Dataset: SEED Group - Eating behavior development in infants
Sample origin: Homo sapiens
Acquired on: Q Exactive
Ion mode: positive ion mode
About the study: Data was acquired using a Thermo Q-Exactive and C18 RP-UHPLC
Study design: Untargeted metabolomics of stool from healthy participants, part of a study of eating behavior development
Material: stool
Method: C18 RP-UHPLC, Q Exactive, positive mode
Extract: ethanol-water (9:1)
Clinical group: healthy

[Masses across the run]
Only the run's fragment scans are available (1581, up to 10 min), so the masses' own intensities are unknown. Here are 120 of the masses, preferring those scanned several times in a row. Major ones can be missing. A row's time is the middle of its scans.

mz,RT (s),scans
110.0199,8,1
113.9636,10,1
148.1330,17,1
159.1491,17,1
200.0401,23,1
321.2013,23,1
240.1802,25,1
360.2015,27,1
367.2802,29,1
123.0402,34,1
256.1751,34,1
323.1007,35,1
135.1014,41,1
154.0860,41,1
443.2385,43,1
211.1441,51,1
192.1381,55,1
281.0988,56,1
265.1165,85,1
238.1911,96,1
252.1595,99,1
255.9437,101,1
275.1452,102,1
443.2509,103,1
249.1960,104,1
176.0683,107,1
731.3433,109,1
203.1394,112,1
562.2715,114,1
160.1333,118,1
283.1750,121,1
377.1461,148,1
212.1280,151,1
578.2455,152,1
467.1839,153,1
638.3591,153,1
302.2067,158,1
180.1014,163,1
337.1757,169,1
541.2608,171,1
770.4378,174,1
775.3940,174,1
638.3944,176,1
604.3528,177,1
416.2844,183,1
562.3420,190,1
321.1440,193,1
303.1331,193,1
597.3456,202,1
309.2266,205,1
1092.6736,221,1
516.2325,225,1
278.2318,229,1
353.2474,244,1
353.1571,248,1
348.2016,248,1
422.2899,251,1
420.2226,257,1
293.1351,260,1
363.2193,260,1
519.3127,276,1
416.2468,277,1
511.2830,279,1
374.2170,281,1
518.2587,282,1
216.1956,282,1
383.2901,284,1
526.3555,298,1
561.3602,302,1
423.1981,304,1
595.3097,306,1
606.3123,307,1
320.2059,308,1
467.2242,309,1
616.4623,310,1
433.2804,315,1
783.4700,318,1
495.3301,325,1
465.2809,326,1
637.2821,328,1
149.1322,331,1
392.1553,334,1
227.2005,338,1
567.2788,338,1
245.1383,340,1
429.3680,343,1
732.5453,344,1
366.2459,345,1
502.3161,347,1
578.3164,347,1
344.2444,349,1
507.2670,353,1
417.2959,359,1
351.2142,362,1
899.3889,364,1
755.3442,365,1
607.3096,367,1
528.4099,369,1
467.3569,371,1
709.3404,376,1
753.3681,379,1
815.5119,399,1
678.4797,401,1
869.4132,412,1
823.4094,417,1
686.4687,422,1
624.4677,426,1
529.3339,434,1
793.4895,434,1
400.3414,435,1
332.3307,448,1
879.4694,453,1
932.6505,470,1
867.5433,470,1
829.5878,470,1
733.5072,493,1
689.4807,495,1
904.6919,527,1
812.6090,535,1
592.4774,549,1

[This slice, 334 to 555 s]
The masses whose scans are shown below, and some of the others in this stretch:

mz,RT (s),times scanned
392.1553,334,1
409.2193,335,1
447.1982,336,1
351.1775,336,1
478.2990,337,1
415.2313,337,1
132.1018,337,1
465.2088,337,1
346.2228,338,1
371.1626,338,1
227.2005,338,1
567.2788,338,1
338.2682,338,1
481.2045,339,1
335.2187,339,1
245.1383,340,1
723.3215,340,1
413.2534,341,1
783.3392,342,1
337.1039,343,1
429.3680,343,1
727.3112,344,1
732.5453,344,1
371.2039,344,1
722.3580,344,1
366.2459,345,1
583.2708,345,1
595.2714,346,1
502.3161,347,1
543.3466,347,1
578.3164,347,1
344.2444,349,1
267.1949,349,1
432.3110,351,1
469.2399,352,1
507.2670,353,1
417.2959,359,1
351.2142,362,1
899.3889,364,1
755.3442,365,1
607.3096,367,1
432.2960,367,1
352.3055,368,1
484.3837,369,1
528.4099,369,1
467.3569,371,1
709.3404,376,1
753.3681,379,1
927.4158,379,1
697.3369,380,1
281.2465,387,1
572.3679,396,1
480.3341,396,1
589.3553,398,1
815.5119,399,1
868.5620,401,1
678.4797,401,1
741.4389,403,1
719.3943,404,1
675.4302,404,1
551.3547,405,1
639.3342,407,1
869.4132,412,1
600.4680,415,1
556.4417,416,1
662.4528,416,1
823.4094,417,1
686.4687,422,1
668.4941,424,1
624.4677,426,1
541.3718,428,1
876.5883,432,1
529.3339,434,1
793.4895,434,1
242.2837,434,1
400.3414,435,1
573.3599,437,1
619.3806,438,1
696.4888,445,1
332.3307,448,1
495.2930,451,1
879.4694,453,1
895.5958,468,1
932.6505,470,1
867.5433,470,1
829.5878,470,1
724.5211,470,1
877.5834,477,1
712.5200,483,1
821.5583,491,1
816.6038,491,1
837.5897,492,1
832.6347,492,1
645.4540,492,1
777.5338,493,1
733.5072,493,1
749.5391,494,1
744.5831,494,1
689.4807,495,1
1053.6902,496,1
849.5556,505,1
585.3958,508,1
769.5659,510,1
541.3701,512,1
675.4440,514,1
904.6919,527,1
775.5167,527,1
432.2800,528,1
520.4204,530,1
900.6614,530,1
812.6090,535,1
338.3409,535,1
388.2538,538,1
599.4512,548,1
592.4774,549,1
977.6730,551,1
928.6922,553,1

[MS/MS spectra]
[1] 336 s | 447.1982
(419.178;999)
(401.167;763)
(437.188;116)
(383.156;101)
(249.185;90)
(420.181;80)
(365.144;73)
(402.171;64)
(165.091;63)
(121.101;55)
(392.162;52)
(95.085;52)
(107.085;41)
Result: Low-mass fragments fit 121.101 C9H13+, 95.085 C7H11+. No formula scored well. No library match.

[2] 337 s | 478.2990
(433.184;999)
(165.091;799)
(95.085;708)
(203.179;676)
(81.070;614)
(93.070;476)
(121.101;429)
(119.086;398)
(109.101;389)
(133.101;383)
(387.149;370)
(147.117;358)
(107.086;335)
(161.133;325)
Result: Low-mass fragments fit 161.133 C12H17+, 147.117 C11H15+, 121.101 C9H13+, 119.086 C9H11+, 109.101 C8H13+, 107.086 C8H11+, 95.085 C7H11+, 93.070 C7H9+, 81.070 C6H9+. No formula scored well. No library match.

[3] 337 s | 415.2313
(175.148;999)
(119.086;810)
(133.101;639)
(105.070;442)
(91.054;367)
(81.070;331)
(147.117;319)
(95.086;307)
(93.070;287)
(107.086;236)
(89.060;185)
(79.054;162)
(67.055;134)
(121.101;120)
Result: C21H35O8+; most likely C21H34O8 as [M+H]+. No structure assigned.
Peak formulas, by exact mass: m/z 67.055 C5H7+; m/z 79.054 C6H7+; m/z 81.070 C6H9+; m/z 89.060 C4H9O2+; m/z 91.054 C7H7+; m/z 93.070 C7H9+; m/z 95.086 C7H11+; m/z 105.070 C8H9+; m/z 107.086 C8H11+; m/z 119.086 C9H11+; m/z 121.101 C9H13+; m/z 147.117 C11H15+; m/z 175.148 C13H19+
Chance of each structure for C21H34O8 [M+H]+: CC(=O)OC(C)C=CC1=C(C)CC(OC2OC(CO)C(O)C(O)C2O)CC1(C)C (in silico) 0.11; not listed 0.89

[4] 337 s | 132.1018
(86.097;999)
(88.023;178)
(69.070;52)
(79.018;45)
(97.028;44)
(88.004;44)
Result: [M+H]+ of C6H13NO2; a weak lead is Leucine, CC(C)CC(N)C(=O)O or something close to it. Likely class: Carboxylic acids and derivatives.
Peak formulas, by exact mass: m/z 69.070 C5H9+ (loss of CH5NO2); m/z 86.097 C5H12N+ (loss of CH2O2)

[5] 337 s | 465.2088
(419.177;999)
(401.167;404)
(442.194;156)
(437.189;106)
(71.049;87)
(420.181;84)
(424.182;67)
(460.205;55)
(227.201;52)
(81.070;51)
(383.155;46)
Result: Low-mass fragments fit 81.070 C6H9+, 71.049 C4H7O+. Candidate ion formulas, none certain: C19H33N2O11+ 0.08. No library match.

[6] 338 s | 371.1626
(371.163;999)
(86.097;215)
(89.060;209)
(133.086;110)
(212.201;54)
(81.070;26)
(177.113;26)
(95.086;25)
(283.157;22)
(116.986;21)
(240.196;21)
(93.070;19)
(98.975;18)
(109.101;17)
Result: Low-mass fragments fit 109.101 C8H13+, 95.086 C7H11+, 93.070 C7H9+, 89.060 C4H9O2+, 86.097 C5H12N+, 81.070 C6H9+. Candidate ion formulas, none certain: C17H27N2O5S+ 0.13. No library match.

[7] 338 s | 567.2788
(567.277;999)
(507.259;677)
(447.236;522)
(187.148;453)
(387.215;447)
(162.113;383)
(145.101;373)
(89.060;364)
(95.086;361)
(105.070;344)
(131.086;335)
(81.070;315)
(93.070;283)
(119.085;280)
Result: C27H44NaO11+; most likely C27H44O11 as [M+Na]+. No structure assigned. This ion alone may not settle the call.
Peak formulas, by exact mass: m/z 81.070 C6H9+; m/z 89.060 C4H9O2+; m/z 93.070 C7H9+; m/z 95.086 C7H11+; m/z 105.070 C8H9+; m/z 119.085 C9H11+; m/z 131.086 C10H11+; m/z 145.101 C11H13+; m/z 187.148 C14H19+; m/z 387.215 C21H32NaO5+; m/z 507.259 C27H39O9+; m/z 567.277 precursor

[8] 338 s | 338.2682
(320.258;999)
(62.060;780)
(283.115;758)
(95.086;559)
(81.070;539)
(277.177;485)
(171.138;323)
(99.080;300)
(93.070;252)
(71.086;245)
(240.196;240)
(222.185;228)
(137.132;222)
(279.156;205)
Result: Likely the lipid NAE 18:3;O (C20H35NO3, [M+H]+).
Peak formulas, by exact mass: m/z 62.060 C2H8NO+; m/z 71.086 C5H11+; m/z 81.070 C6H9+; m/z 93.070 C7H9+; m/z 95.086 C7H11+; m/z 99.080 C6H11O+; m/z 137.132 C10H17+; m/z 171.138 C10H19O2+; m/z 222.185 C14H24NO+; m/z 240.196 C14H26NO2+ (loss of C6H10O); m/z 320.258 C20H34NO2+ (loss of H2O)

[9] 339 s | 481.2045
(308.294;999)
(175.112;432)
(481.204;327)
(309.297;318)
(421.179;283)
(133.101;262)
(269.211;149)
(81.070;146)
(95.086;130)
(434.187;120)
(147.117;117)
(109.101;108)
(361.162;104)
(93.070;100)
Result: Tentative composition C22H34NaO10+. This scan alone may not settle the call.

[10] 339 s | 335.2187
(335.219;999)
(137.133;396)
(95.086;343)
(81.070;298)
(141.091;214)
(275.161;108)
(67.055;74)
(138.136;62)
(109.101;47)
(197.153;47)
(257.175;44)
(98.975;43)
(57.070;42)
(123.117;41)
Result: C18H32NaO4+; most likely C18H32O4 as [M+Na]+. No structure assigned.
Peak formulas, by exact mass: m/z 57.070 C4H9+; m/z 67.055 C5H7+; m/z 81.070 C6H9+; m/z 95.086 C7H11+; m/z 109.101 C8H13+; m/z 123.117 C9H15+; m/z 137.133 C10H17+; m/z 141.091 C8H13O2+; m/z 197.153 C12H21O2+; m/z 257.175 C14H25O4+ (loss of C4H7Na); m/z 275.161 C15H24NaO3+ (loss of C3H8O); m/z 335.219 precursor

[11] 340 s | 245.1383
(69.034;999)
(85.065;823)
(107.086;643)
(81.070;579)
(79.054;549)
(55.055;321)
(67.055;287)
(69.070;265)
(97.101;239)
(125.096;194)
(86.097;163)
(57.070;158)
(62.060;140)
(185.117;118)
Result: Mass differences fit C2H4O2 to 185.117. Low-mass fragments fit 125.096 C8H13O+, 107.086 C8H11+, 97.101 C7H13+, 86.097 C5H12N+, 85.065 C5H9O+, 81.070 C6H9+, 79.054 C6H7+, 69.070 C5H9+, 69.034 C4H5O+, 67.055 C5H7+, 62.060 C2H8NO+, 57.070 C4H9+, 55.055 C4H7+. No formula scored well. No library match.

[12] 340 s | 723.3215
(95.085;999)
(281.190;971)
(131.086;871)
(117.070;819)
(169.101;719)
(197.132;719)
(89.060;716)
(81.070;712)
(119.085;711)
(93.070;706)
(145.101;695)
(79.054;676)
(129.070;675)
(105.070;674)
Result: Candidate ion formulas, none certain: C36H51O15+ 0.75. If right, neutral C36H50O15, [M+H]+. If C36H51O15+: assigned ions: 281.190 C20H25O+, 197.132 C15H17+, 169.101 C13H13+, 145.101 C11H13+, 131.086 C10H11+, 129.070 C10H9+, 119.085 C9H11+, 117.070 C9H9+, 105.070 C8H9+, 95.085 C7H11+, 93.070 C7H9+, 89.060 C4H9O2+, 81.070 C6H9+, 79.054 C6H7+. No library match.

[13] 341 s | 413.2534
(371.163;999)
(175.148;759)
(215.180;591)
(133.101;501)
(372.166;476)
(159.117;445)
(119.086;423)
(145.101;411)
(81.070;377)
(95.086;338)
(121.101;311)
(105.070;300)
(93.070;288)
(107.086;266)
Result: Low-mass fragments fit 159.117 C12H15+, 145.101 C11H13+, 121.101 C9H13+, 119.086 C9H11+, 107.086 C8H11+, 105.070 C8H9+, 95.086 C7H11+, 93.070 C7H9+, 81.070 C6H9+. No formula scored well. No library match.

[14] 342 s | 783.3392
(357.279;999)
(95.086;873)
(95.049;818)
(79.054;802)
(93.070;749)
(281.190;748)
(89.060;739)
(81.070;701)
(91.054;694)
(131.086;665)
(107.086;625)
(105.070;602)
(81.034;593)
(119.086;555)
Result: Low-mass fragments fit 131.086 C10H11+, 119.086 C9H11+, 107.086 C8H11+, 105.070 C8H9+, 95.086 C7H11+, 95.049 C6H7O+, 93.070 C7H9+, 91.054 C7H7+, 89.060 C4H9O2+, 81.070 C6H9+, 81.034 C5H5O+, 79.054 C6H7+. No formula scored well. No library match.

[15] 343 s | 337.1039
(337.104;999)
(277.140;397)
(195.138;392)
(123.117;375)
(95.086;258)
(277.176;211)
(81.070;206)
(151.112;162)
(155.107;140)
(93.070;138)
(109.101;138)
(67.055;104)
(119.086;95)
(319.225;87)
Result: Ion formula C18H18NaO5+; adduct and structure open. This ion alone may not settle the call.

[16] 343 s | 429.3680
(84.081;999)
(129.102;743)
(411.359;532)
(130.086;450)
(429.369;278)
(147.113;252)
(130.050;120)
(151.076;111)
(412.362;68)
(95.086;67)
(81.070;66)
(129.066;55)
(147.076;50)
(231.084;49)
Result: [M+H]+ of C24H48N2O4; a weak lead is 6-amino-2-(12-hydroxyoctadecanoylamino)hexanoic acid, CCCCCCC(O)CCCCCCCCCCC(=O)NC(CCCCN)C(=O)O or something close to it. Likely class: Carboxylic acids and derivatives.
Peak formulas, by exact mass: m/z 81.070 C6H9+; m/z 84.081 C5H10N+; m/z 95.086 C7H11+; m/z 129.066 C5H9N2O2+; m/z 129.102 C6H13N2O+; m/z 130.050 C5H8NO3+; m/z 130.086 C6H12NO2+; m/z 147.076 C5H11N2O3+; m/z 147.113 C6H15N2O2+; m/z 151.076 C9H11O2+; m/z 411.359 C24H47N2O3+ (loss of H2O); m/z 429.369 precursor
Chance of each structure for C24H48N2O4 [M+H]+: 6-amino-2-(12-hydroxyoctadecanoylamino)hexanoic acid, CCCCCCC(O)CCCCCCCCCCC(=O)NC(CCCCN)C(=O)O 0.25; CCCCCCC(O)CCCCCCCCCCC(=O)NCCCCC(N)C(=O)O (in silico) 0.03; not listed 0.72

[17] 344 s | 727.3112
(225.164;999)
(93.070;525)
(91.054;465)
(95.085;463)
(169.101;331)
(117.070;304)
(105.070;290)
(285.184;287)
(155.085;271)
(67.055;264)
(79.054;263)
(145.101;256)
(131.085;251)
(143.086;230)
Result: Low-mass fragments fit 169.101 C13H13+, 155.085 C12H11+, 145.101 C11H13+, 143.086 C11H11+, 131.085 C10H11+, 117.070 C9H9+, 105.070 C8H9+, 95.085 C7H11+, 93.070 C7H9+, 91.054 C7H7+, 79.054 C6H7+, 67.055 C5H7+. Candidate ion formulas, none certain: C42H47O11+ 0.48; C30H51N2O18+ 0.13. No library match.

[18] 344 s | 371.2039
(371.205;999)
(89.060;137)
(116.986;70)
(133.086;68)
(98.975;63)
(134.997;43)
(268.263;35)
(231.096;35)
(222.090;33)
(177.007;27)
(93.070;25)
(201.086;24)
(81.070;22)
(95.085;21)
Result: Tentative composition C17H32NaO7+. This ion alone may not settle the call.
Peak formulas, by exact mass: m/z 81.070 C6H9+; m/z 89.060 C4H9O2+; m/z 93.070 C7H9+; m/z 95.085 C7H11+; m/z 371.205 precursor

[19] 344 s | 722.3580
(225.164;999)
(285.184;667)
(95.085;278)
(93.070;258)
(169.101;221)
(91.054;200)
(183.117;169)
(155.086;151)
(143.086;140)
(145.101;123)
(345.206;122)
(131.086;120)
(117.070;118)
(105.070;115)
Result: Candidate ion formulas, none certain: C33H56NO16+ 0.80. If right, neutral C33H52O16, [M+NH4]+. If C33H56NO16+: fragments: 345.206 C21H29O4+, 285.184 C19H25O2+, 225.164 C17H21+, 183.117 C14H15+, 169.101 C13H13+, 155.086 C12H11+, 145.101 C11H13+, 143.086 C11H11+, 131.086 C10H11+, 117.070 C9H9+, 105.070 C8H9+, 95.085 C7H11+, 93.070 C7H9+, 91.054 C7H7+. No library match.

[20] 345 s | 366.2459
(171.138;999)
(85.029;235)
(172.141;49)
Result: Candidate ion formulas, none certain: C21H36NO2S+ 0.89. If right, neutral C21H35NO2S, [M+H]+. If C21H36NO2S+: assigned ions: 171.138 C10H19O2+, 85.029 C4H5O2+. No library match.

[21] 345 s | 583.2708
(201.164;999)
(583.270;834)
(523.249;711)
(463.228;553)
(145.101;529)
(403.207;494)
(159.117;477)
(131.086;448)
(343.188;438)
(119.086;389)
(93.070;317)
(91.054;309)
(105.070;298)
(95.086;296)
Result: C27H44NaO12+; most likely C27H44O12 as [M+Na]+. No structure assigned. This ion alone may not settle the call.
Peak formulas, by exact mass: m/z 91.054 C7H7+; m/z 93.070 C7H9+; m/z 95.086 C7H11+; m/z 105.070 C8H9+; m/z 119.086 C9H11+; m/z 131.086 C10H11+; m/z 145.101 C11H13+; m/z 159.117 C12H15+; m/z 201.164 C15H21+; m/z 343.188 C19H28NaO4+; m/z 403.207 C21H32NaO6+; m/z 523.249 C25H40NaO10+ (loss of C2H4O2); m/z 583.270 precursor

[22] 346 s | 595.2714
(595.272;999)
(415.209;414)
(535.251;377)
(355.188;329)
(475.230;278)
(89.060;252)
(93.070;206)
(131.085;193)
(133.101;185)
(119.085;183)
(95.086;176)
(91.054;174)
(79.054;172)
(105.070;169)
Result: Tentative composition C28H44NaO12+. This ion alone may not settle the call.
Peak formulas, by exact mass: m/z 79.054 C6H7+; m/z 89.060 C4H9O2+; m/z 91.054 C7H7+; m/z 93.070 C7H9+; m/z 95.086 C7H11+; m/z 105.070 C8H9+; m/z 119.085 C9H11+; m/z 131.085 C10H11+; m/z 355.188 C20H28NaO4+; m/z 415.209 C22H32NaO6+; m/z 475.230 C24H36NaO8+; m/z 535.251 C26H40NaO10+ (loss of C2H4O2); m/z 595.272 precursor

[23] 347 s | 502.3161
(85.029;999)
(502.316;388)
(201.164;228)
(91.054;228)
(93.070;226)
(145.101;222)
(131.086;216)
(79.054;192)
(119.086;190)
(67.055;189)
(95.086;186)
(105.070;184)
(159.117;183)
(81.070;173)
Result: A weak lead: CAR 22:7;O2, C29H43NO6, [M+H]+.
Peak formulas, by exact mass: m/z 67.055 C5H7+; m/z 79.054 C6H7+; m/z 81.070 C6H9+; m/z 85.029 C4H5O2+; m/z 91.054 C7H7+; m/z 93.070 C7H9+; m/z 95.086 C7H11+; m/z 105.070 C8H9+; m/z 119.086 C9H11+; m/z 131.086 C10H11+; m/z 145.101 C11H13+; m/z 159.117 C12H15+; m/z 201.164 C15H21+; m/z 502.316 precursor

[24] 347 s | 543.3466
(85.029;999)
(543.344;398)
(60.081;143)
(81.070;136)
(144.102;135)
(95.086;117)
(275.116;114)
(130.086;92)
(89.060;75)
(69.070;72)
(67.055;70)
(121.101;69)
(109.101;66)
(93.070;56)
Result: Low-mass fragments fit 144.102 C7H14NO2+, 130.086 C6H12NO2+, 121.101 C9H13+, 109.101 C8H13+, 95.086 C7H11+, 93.070 C7H9+, 89.060 C4H9O2+, 85.029 C4H5O2+, 81.070 C6H9+, 69.070 C5H9+, 67.055 C5H7+, 60.081 C3H10N+. Candidate ion formulas, none certain: C28H51N2O6S+ 0.26. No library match.

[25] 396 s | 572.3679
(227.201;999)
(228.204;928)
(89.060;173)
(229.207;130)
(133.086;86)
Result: Low-mass fragments fit 89.060 C4H9O2+. No formula scored well. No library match.

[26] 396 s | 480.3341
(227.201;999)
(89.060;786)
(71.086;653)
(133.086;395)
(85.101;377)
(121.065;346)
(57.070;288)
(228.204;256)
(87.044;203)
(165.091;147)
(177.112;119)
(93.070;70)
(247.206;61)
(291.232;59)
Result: Low-mass fragments fit 121.065 C8H9O+, 93.070 C7H9+, 89.060 C4H9O2+, 87.044 C4H7O2+, 85.101 C6H13+, 71.086 C5H11+, 57.070 C4H9+. Candidate ion formulas, none certain: C24H50NO6S+ 0.25. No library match.

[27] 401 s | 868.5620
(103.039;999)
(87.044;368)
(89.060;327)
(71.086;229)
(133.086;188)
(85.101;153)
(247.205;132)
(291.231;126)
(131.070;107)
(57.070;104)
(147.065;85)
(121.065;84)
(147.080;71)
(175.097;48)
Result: C43H82NO16+; most likely C43H78O16 as [M+NH4]+. No structure assigned.
Peak formulas, by exact mass: m/z 57.070 C4H9+; m/z 71.086 C5H11+; m/z 85.101 C6H13+; m/z 87.044 C4H7O2+; m/z 89.060 C4H9O2+; m/z 103.039 C4H7O3+; m/z 121.065 C8H9O+; m/z 131.070 C6H11O3+; m/z 147.065 C6H11O4+; m/z 147.080 C10H11O+; m/z 175.097 C8H15O4+; m/z 247.205 C17H27O+; m/z 291.231 C19H31O2+
Chance of each structure for C43H78O16 [M+NH4]+: CCCCCCCCCc1ccc(OCCOCCOCCOCCOCCOCCOCCOCCOCCOCCOCCOCCOCCOCC(=O)O)cc1 0.44; CCC(C)CCC(CC)c1ccc(OCCOCCOCCOCCOCCOCCOCCOCCOCCOCCOCCOCCOCCOCC(=O)O)cc1 0.06; not listed 0.50

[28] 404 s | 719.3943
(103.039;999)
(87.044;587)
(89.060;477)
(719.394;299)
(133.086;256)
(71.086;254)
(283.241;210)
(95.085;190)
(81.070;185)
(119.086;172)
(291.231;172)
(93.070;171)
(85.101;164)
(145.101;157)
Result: Low-mass fragments fit 145.101 C11H13+, 119.086 C9H11+, 103.039 C4H7O3+, 95.085 C7H11+, 93.070 C7H9+, 89.060 C4H9O2+, 87.044 C4H7O2+, 85.101 C6H13+, 81.070 C6H9+, 71.086 C5H11+. No formula scored well. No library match.

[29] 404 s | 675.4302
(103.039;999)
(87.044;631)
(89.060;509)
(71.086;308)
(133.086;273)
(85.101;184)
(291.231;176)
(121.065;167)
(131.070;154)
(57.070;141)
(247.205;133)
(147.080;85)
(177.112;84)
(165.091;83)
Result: [M+H]+ of C35H62O12; best candidate, uncertain: CCCCCCCCCc1ccc(OCCOCCOCCOCCOCCOCCOCCOCCOCCOCC(=O)O)cc1. Likely class: Phenol ethers.
Peak formulas, by exact mass: m/z 57.070 C4H9+; m/z 71.086 C5H11+; m/z 85.101 C6H13+; m/z 87.044 C4H7O2+; m/z 89.060 C4H9O2+; m/z 103.039 C4H7O3+; m/z 121.065 C8H9O+; m/z 131.070 C6H11O3+; m/z 147.080 C10H11O+; m/z 165.091 C10H13O2+; m/z 177.112 C8H17O4+; m/z 247.205 C17H27O+; m/z 291.231 C19H31O2+
Chance of each structure for C35H62O12 [M+H]+: CCCCCCCCCc1ccc(OCCOCCOCCOCCOCCOCCOCCOCCOCCOCC(=O)O)cc1 0.58; CCC(C)CCC(CC)c1ccc(OCCOCCOCCOCCOCCOCCOCCOCCOCCOCC(=O)O)cc1 0.04; not listed 0.38

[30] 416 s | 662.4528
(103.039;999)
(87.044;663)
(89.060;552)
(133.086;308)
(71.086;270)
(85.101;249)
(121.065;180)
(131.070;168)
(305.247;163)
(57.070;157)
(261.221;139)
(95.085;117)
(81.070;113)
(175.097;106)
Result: Low-mass fragments fit 131.070 C6H11O3+, 121.065 C8H9O+, 103.039 C4H7O3+, 95.085 C7H11+, 89.060 C4H9O2+, 87.044 C4H7O2+, 85.101 C6H13+, 81.070 C6H9+, 71.086 C5H11+, 57.070 C4H9+. No formula scored well. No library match.

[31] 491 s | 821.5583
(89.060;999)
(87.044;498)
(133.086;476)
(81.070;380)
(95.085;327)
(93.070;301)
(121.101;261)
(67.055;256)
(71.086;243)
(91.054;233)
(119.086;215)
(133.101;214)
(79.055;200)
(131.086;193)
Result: C41H82NaO14+; most likely C41H82O14 as [M+Na]+. No structure assigned. This ion alone may not settle the call.
Peak formulas, by exact mass: m/z 67.055 C5H7+; m/z 71.086 C5H11+; m/z 79.055 C6H7+; m/z 81.070 C6H9+; m/z 87.044 C4H7O2+; m/z 89.060 C4H9O2+; m/z 91.054 C7H7+; m/z 93.070 C7H9+; m/z 95.085 C7H11+; m/z 119.086 C9H11+; m/z 121.101 C9H13+; m/z 131.086 C10H11+

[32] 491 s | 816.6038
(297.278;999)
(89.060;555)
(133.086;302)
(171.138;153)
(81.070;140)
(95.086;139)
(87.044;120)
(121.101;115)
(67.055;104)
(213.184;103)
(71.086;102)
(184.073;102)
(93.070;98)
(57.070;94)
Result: Appears at about the same time as scan 31, and together they fit one molecule, C41H82O14, as [M+Na]+ there and [M+NH4]+ here. So this ion is probably C41H86NO14+.
Peak formulas, by exact mass: m/z 57.070 C4H9+; m/z 67.055 C5H7+; m/z 71.086 C5H11+; m/z 81.070 C6H9+; m/z 87.044 C4H7O2+; m/z 89.060 C4H9O2+; m/z 93.070 C7H9+; m/z 95.086 C7H11+; m/z 121.101 C9H13+; m/z 171.138 C10H19O2+; m/z 297.278 C19H37O2+
Chance of each structure for C41H82O14 [M+NH4]+: CCCCCCCCCCCCCCCCC(=O)OCCOCCOCCOCCOCCOCCOCCOCCOCCOCCOCCOCCO (in silico) 0.13; not listed 0.87

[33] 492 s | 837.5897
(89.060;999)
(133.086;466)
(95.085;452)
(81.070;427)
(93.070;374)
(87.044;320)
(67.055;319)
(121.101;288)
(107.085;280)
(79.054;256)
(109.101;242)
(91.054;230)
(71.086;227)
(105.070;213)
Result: Tentative composition C42H86NaO14+. This ion alone may not settle the call.
Peak formulas, by exact mass: m/z 67.055 C5H7+; m/z 71.086 C5H11+; m/z 79.054 C6H7+; m/z 81.070 C6H9+; m/z 87.044 C4H7O2+; m/z 89.060 C4H9O2+; m/z 91.054 C7H7+; m/z 93.070 C7H9+; m/z 95.085 C7H11+; m/z 105.070 C8H9+; m/z 107.085 C8H11+; m/z 109.101 C8H13+; m/z 121.101 C9H13+

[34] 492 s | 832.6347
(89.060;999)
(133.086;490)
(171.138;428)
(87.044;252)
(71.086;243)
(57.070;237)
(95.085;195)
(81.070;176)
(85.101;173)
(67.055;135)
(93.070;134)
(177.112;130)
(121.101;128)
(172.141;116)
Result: Tentative composition C42H90NO14+.
Peak formulas, by exact mass: m/z 57.070 C4H9+; m/z 67.055 C5H7+; m/z 71.086 C5H11+; m/z 81.070 C6H9+; m/z 85.101 C6H13+; m/z 87.044 C4H7O2+; m/z 89.060 C4H9O2+; m/z 93.070 C7H9+; m/z 95.085 C7H11+; m/z 121.101 C9H13+; m/z 171.138 C10H19O2+; m/z 177.112 C8H17O4+

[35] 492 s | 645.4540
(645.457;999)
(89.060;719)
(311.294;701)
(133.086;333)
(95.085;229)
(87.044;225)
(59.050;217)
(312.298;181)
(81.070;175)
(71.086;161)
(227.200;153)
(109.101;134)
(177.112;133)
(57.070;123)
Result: C33H66NaO10+; most likely C33H66O10 as [M+Na]+. No structure assigned. This ion alone may not settle the call.
Peak formulas, by exact mass: m/z 57.070 C4H9+; m/z 59.050 C3H7O+; m/z 71.086 C5H11+; m/z 81.070 C6H9+; m/z 87.044 C4H7O2+; m/z 89.060 C4H9O2+; m/z 95.085 C7H11+; m/z 109.101 C8H13+; m/z 177.112 C8H17O4+; m/z 227.200 C14H27O2+; m/z 311.294 C20H39O2+; m/z 645.457 precursor

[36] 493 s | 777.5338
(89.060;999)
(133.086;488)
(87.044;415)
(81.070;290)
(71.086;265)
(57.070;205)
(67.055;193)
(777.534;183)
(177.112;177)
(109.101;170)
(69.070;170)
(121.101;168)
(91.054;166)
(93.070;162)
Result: C39H78NaO13+; most likely C39H78O13 as [M+Na]+. No structure assigned. This ion alone may not settle the call.
Peak formulas, by exact mass: m/z 57.070 C4H9+; m/z 67.055 C5H7+; m/z 69.070 C5H9+; m/z 71.086 C5H11+; m/z 81.070 C6H9+; m/z 87.044 C4H7O2+; m/z 89.060 C4H9O2+; m/z 91.054 C7H7+; m/z 93.070 C7H9+; m/z 109.101 C8H13+; m/z 121.101 C9H13+; m/z 177.112 C8H17O4+; m/z 777.534 precursor

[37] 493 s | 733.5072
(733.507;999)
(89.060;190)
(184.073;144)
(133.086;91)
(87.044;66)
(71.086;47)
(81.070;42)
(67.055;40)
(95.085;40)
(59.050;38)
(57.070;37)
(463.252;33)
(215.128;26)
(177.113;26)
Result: Low-mass fragments fit 95.085 C7H11+, 89.060 C4H9O2+, 87.044 C4H7O2+, 81.070 C6H9+, 71.086 C5H11+, 67.055 C5H7+, 59.050 C3H7O+, 57.070 C4H9+. No formula scored well. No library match.

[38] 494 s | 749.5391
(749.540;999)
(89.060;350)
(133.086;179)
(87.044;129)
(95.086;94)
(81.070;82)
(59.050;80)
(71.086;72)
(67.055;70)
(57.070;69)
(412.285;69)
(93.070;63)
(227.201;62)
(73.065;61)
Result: [M+Na]+ of C38H78O12; a weak lead is CCCCCCCCCCCCCCCCOCCOCCOCCOCCOCCOCCOCCOCCOCCOCCOCCO or something close to it. Likely class: Organooxygen compounds. This ion alone may not settle the call.
Peak formulas, by exact mass: m/z 57.070 C4H9+; m/z 59.050 C3H7O+; m/z 67.055 C5H7+; m/z 71.086 C5H11+; m/z 73.065 C4H9O+; m/z 81.070 C6H9+; m/z 87.044 C4H7O2+; m/z 89.060 C4H9O2+; m/z 93.070 C7H9+; m/z 95.086 C7H11+; m/z 227.201 C14H27O2+; m/z 749.540 precursor

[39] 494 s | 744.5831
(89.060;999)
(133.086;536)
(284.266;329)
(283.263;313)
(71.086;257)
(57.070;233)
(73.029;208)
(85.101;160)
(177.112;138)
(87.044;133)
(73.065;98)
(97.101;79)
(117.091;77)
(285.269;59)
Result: Elutes with scan 38, and together they fit one molecule, C38H78O12, as [M+Na]+ there and [M+NH4]+ here. Likely CCCCCCCCCCCCCCCCOCCOCCOCCOCCOCCOCCOCCOCCOCCOCCOCCO or a close isomer (C38H78O12, [M+NH4]+).
Peak formulas, by exact mass: m/z 57.070 C4H9+; m/z 71.086 C5H11+; m/z 73.029 C3H5O2+; m/z 73.065 C4H9O+; m/z 85.101 C6H13+; m/z 87.044 C4H7O2+; m/z 89.060 C4H9O2+; m/z 97.101 C7H13+; m/z 117.091 C6H13O2+; m/z 177.112 C8H17O4+; m/z 283.263 C18H35O2+

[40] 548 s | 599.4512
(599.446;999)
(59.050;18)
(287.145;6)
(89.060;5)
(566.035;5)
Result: Tentative composition C32H64NaO8+. This scan alone may not settle the call.
Peak formulas, by exact mass: m/z 59.050 C3H7O+; m/z 599.446 precursor

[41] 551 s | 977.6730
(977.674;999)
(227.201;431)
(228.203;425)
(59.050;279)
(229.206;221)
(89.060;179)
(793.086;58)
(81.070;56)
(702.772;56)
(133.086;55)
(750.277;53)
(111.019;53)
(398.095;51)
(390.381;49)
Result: C50H98NaO16+; most likely C50H98O16 as [M+Na]+. No structure assigned. Likely class: Glycerolipids. This ion alone may not settle the call.
Peak formulas, by exact mass: m/z 59.050 C3H7O+; m/z 81.070 C6H9+; m/z 89.060 C4H9O2+; m/z 227.201 C14H27O2+; m/z 977.674 precursor

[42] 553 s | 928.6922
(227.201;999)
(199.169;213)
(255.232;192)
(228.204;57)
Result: [M+NH4]+ of C48H94O15; a weak lead is CCCCCCCCCCCC(=O)OCCOCCOCCOCCOCCOCCOCCOCCOCCOCCOCCOCCOC(=O)CCCCCCCCCCC or something close to it. Likely class: Glycerolipids.
Peak formulas, by exact mass: m/z 199.169 C12H23O2+; m/z 227.201 C14H27O2+; m/z 255.232 C16H31O2+

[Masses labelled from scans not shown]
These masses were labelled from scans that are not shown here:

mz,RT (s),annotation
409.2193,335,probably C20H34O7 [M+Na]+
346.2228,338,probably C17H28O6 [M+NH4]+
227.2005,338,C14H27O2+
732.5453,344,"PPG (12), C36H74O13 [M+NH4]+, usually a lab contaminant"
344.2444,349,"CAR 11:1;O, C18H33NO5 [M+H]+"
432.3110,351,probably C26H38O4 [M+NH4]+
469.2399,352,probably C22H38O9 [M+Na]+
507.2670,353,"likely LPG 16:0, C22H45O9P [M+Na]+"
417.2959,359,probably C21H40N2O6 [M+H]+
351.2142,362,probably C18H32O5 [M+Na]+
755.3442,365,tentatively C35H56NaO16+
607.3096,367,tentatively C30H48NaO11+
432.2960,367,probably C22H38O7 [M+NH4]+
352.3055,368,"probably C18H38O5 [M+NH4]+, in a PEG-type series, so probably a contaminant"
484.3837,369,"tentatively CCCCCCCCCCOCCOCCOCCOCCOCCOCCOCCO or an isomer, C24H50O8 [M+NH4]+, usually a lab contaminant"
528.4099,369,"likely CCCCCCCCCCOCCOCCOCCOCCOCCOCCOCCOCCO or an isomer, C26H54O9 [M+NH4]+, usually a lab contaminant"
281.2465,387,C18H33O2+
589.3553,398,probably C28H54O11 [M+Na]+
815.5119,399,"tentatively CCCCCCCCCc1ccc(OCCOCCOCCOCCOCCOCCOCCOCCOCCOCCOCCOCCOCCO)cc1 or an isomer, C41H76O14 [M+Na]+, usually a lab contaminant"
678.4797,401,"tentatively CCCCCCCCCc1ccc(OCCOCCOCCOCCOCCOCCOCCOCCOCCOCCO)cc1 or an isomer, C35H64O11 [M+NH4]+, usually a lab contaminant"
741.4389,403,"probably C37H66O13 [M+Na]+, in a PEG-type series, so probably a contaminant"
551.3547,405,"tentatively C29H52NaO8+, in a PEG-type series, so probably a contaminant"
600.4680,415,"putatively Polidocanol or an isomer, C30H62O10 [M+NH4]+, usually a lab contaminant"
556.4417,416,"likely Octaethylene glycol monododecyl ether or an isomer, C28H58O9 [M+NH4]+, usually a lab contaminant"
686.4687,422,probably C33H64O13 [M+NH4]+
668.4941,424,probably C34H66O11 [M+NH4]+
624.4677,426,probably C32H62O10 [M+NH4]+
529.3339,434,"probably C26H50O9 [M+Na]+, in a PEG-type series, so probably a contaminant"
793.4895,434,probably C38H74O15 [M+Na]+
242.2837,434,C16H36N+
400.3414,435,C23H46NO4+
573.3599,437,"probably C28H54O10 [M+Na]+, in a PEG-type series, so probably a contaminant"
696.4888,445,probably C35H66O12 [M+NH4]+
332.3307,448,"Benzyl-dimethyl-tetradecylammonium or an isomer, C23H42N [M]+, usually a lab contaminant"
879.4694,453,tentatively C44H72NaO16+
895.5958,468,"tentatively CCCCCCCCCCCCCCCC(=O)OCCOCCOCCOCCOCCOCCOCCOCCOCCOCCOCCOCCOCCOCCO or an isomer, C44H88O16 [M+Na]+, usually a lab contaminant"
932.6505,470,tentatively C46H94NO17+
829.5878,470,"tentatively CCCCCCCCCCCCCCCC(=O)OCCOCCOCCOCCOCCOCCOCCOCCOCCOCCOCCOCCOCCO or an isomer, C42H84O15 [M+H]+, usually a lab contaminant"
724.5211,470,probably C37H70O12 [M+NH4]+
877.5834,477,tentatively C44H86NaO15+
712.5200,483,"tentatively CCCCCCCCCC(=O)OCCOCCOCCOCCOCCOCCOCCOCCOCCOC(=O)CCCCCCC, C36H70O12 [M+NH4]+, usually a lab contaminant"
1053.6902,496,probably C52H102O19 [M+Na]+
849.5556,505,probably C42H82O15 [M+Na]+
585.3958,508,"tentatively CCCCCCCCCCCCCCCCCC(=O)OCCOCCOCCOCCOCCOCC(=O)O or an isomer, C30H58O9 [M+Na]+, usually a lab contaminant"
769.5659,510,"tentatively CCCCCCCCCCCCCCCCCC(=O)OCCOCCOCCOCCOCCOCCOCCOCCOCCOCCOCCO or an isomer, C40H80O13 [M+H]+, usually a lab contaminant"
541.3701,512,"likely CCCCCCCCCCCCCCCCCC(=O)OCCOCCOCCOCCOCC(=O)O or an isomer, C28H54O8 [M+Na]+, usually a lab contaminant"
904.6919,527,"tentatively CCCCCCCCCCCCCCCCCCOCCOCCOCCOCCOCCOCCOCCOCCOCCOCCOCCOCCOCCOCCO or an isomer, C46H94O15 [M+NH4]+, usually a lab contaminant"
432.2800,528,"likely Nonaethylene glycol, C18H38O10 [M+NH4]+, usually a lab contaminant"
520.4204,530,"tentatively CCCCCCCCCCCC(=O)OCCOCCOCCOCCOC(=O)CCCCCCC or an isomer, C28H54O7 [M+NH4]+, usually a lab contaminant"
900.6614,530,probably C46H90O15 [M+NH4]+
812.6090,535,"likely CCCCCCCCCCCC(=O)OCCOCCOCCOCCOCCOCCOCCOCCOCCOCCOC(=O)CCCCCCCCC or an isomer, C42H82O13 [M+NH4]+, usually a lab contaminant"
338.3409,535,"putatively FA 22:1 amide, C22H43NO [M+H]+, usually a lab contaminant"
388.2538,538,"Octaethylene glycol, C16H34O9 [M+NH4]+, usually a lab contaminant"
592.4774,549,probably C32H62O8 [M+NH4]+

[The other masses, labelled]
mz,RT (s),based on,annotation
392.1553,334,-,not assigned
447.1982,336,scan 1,not assigned
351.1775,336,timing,probably [M+Na]+ of the molecule that gives 346.2228 (C17H28O6)
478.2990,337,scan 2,not assigned
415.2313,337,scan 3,probably C21H34O8 [M+H]+
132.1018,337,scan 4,"tentatively Leucine or an isomer, C6H13NO2 [M+H]+"
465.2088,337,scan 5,not assigned
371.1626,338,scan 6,not assigned
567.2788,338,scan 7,probably C27H44O11 [M+Na]+
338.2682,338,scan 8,"likely NAE 18:3;O, C20H35NO3 [M+H]+"
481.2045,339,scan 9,tentatively C22H34NaO10+
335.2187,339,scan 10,probably C18H32O4 [M+Na]+
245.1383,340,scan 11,not assigned
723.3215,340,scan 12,not assigned
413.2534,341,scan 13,not assigned
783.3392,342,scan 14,not assigned
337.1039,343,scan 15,probably C18H18NaO5+
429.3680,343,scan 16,"tentatively 6-amino-2-(12-hydroxyoctadecanoylamino)hexanoic acid or an isomer, C24H48N2O4 [M+H]+"
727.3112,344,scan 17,not assigned
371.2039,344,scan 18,tentatively C17H32NaO7+
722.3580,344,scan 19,not assigned
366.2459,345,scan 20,not assigned
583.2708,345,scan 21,probably C27H44O12 [M+Na]+
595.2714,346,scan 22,tentatively C28H44NaO12+
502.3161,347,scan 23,"tentatively CAR 22:7;O2, C29H43NO6 [M+H]+"
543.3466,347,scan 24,not assigned
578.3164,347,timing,probably [M+NH4]+ of the molecule that gives 583.2708 (C27H44O12)
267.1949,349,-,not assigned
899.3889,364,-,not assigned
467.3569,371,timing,"probably [M+H]+ of the molecule that gives 484.3837 (tentatively CCCCCCCCCCOCCOCCOCCOCCOCCOCCOCCO or an isomer), usually a lab contaminant"
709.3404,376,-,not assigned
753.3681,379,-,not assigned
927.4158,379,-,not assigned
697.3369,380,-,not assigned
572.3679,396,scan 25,not assigned
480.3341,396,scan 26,not assigned
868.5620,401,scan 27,probably C43H78O16 [M+NH4]+
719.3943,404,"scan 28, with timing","probably [M+2Na-H]+ of the molecule that gives 675.4302 (C35H62O12), usually a lab contaminant"
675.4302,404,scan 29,"tentatively CCCCCCCCCc1ccc(OCCOCCOCCOCCOCCOCCOCCOCCOCCOCC(=O)O)cc1, C35H62O12 [M+H]+, usually a lab contaminant"
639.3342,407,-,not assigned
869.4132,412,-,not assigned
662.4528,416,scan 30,not assigned
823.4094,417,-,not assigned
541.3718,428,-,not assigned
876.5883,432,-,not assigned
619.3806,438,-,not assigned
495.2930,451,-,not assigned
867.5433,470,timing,"probably [M+K]+ of the molecule that gives 829.5878 (C42H84O15), usually a lab contaminant"
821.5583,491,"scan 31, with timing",probably [M+Na]+ of the molecule that gives 816.6038 (C41H82O14)
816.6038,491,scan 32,probably C41H82O14 [M+NH4]+
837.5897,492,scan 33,tentatively C42H86NaO14+
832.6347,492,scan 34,tentatively C42H90NO14+
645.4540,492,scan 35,probably C33H66O10 [M+Na]+
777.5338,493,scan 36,probably C39H78O13 [M+Na]+
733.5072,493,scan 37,not assigned
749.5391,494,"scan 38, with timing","probably [M+Na]+ of the molecule that gives 744.5831 (C38H78O12), usually a lab contaminant"
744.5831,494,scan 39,"likely CCCCCCCCCCCCCCCCOCCOCCOCCOCCOCCOCCOCCOCCOCCOCCOCCO or an isomer, C38H78O12 [M+NH4]+, usually a lab contaminant"
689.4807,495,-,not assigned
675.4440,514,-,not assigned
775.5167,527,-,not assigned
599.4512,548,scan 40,tentatively C32H64NaO8+
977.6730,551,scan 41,probably C50H98O16 [M+Na]+
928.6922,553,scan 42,"tentatively CCCCCCCCCCCC(=O)OCCOCCOCCOCCOCCOCCOCCOCCOCCOCCOCCOCCOC(=O)CCCCCCCCCCC or an isomer, C48H94O15 [M+NH4]+, usually a lab contaminant"

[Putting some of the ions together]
- At 338 s, 2 masses probably come from one molecule, C17H28O6: 346.2228 [M+NH4]+ and 351.1775 [M+Na]+.
- At 345 s, 2 masses probably come from one molecule, C27H44O12: 583.2708 [M+Na]+ and 578.3164 [M+NH4]+.
- At 369 s, 2 masses probably come from one molecule, tentatively CCCCCCCCCCOCCOCCOCCOCCOCCOCCOCCO or an isomer (C24H50O8), usually a lab contaminant: 484.3837 [M+NH4]+ and 467.3569 [M+H]+.
- At 404 s, 2 masses probably come from one molecule, tentatively CCCCCCCCCc1ccc(OCCOCCOCCOCCOCCOCCOCCOCCOCCOCC(=O)O)cc1 (C35H62O12), usually a lab contaminant: 675.4302 [M+H]+ and 719.3943 [M+2Na-H]+.
- At 470 s, 2 masses probably come from one molecule, tentatively CCCCCCCCCCCCCCCC(=O)OCCOCCOCCOCCOCCOCCOCCOCCOCCOCCOCCOCCOCCO or an isomer (C42H84O15), usually a lab contaminant: 829.5878 [M+H]+ and 867.5433 [M+K]+.
- At 491 s, 2 masses probably come from one molecule, C41H82O14: 816.6038 [M+NH4]+ and 821.5583 [M+Na]+.
- At 494 s, 2 masses probably come from one molecule, likely CCCCCCCCCCCCCCCCOCCOCCOCCOCCOCCOCCOCCOCCOCCOCCOCCO or an isomer (C38H78O12), usually a lab contaminant: 744.5831 [M+NH4]+ and 749.5391 [M+Na]+.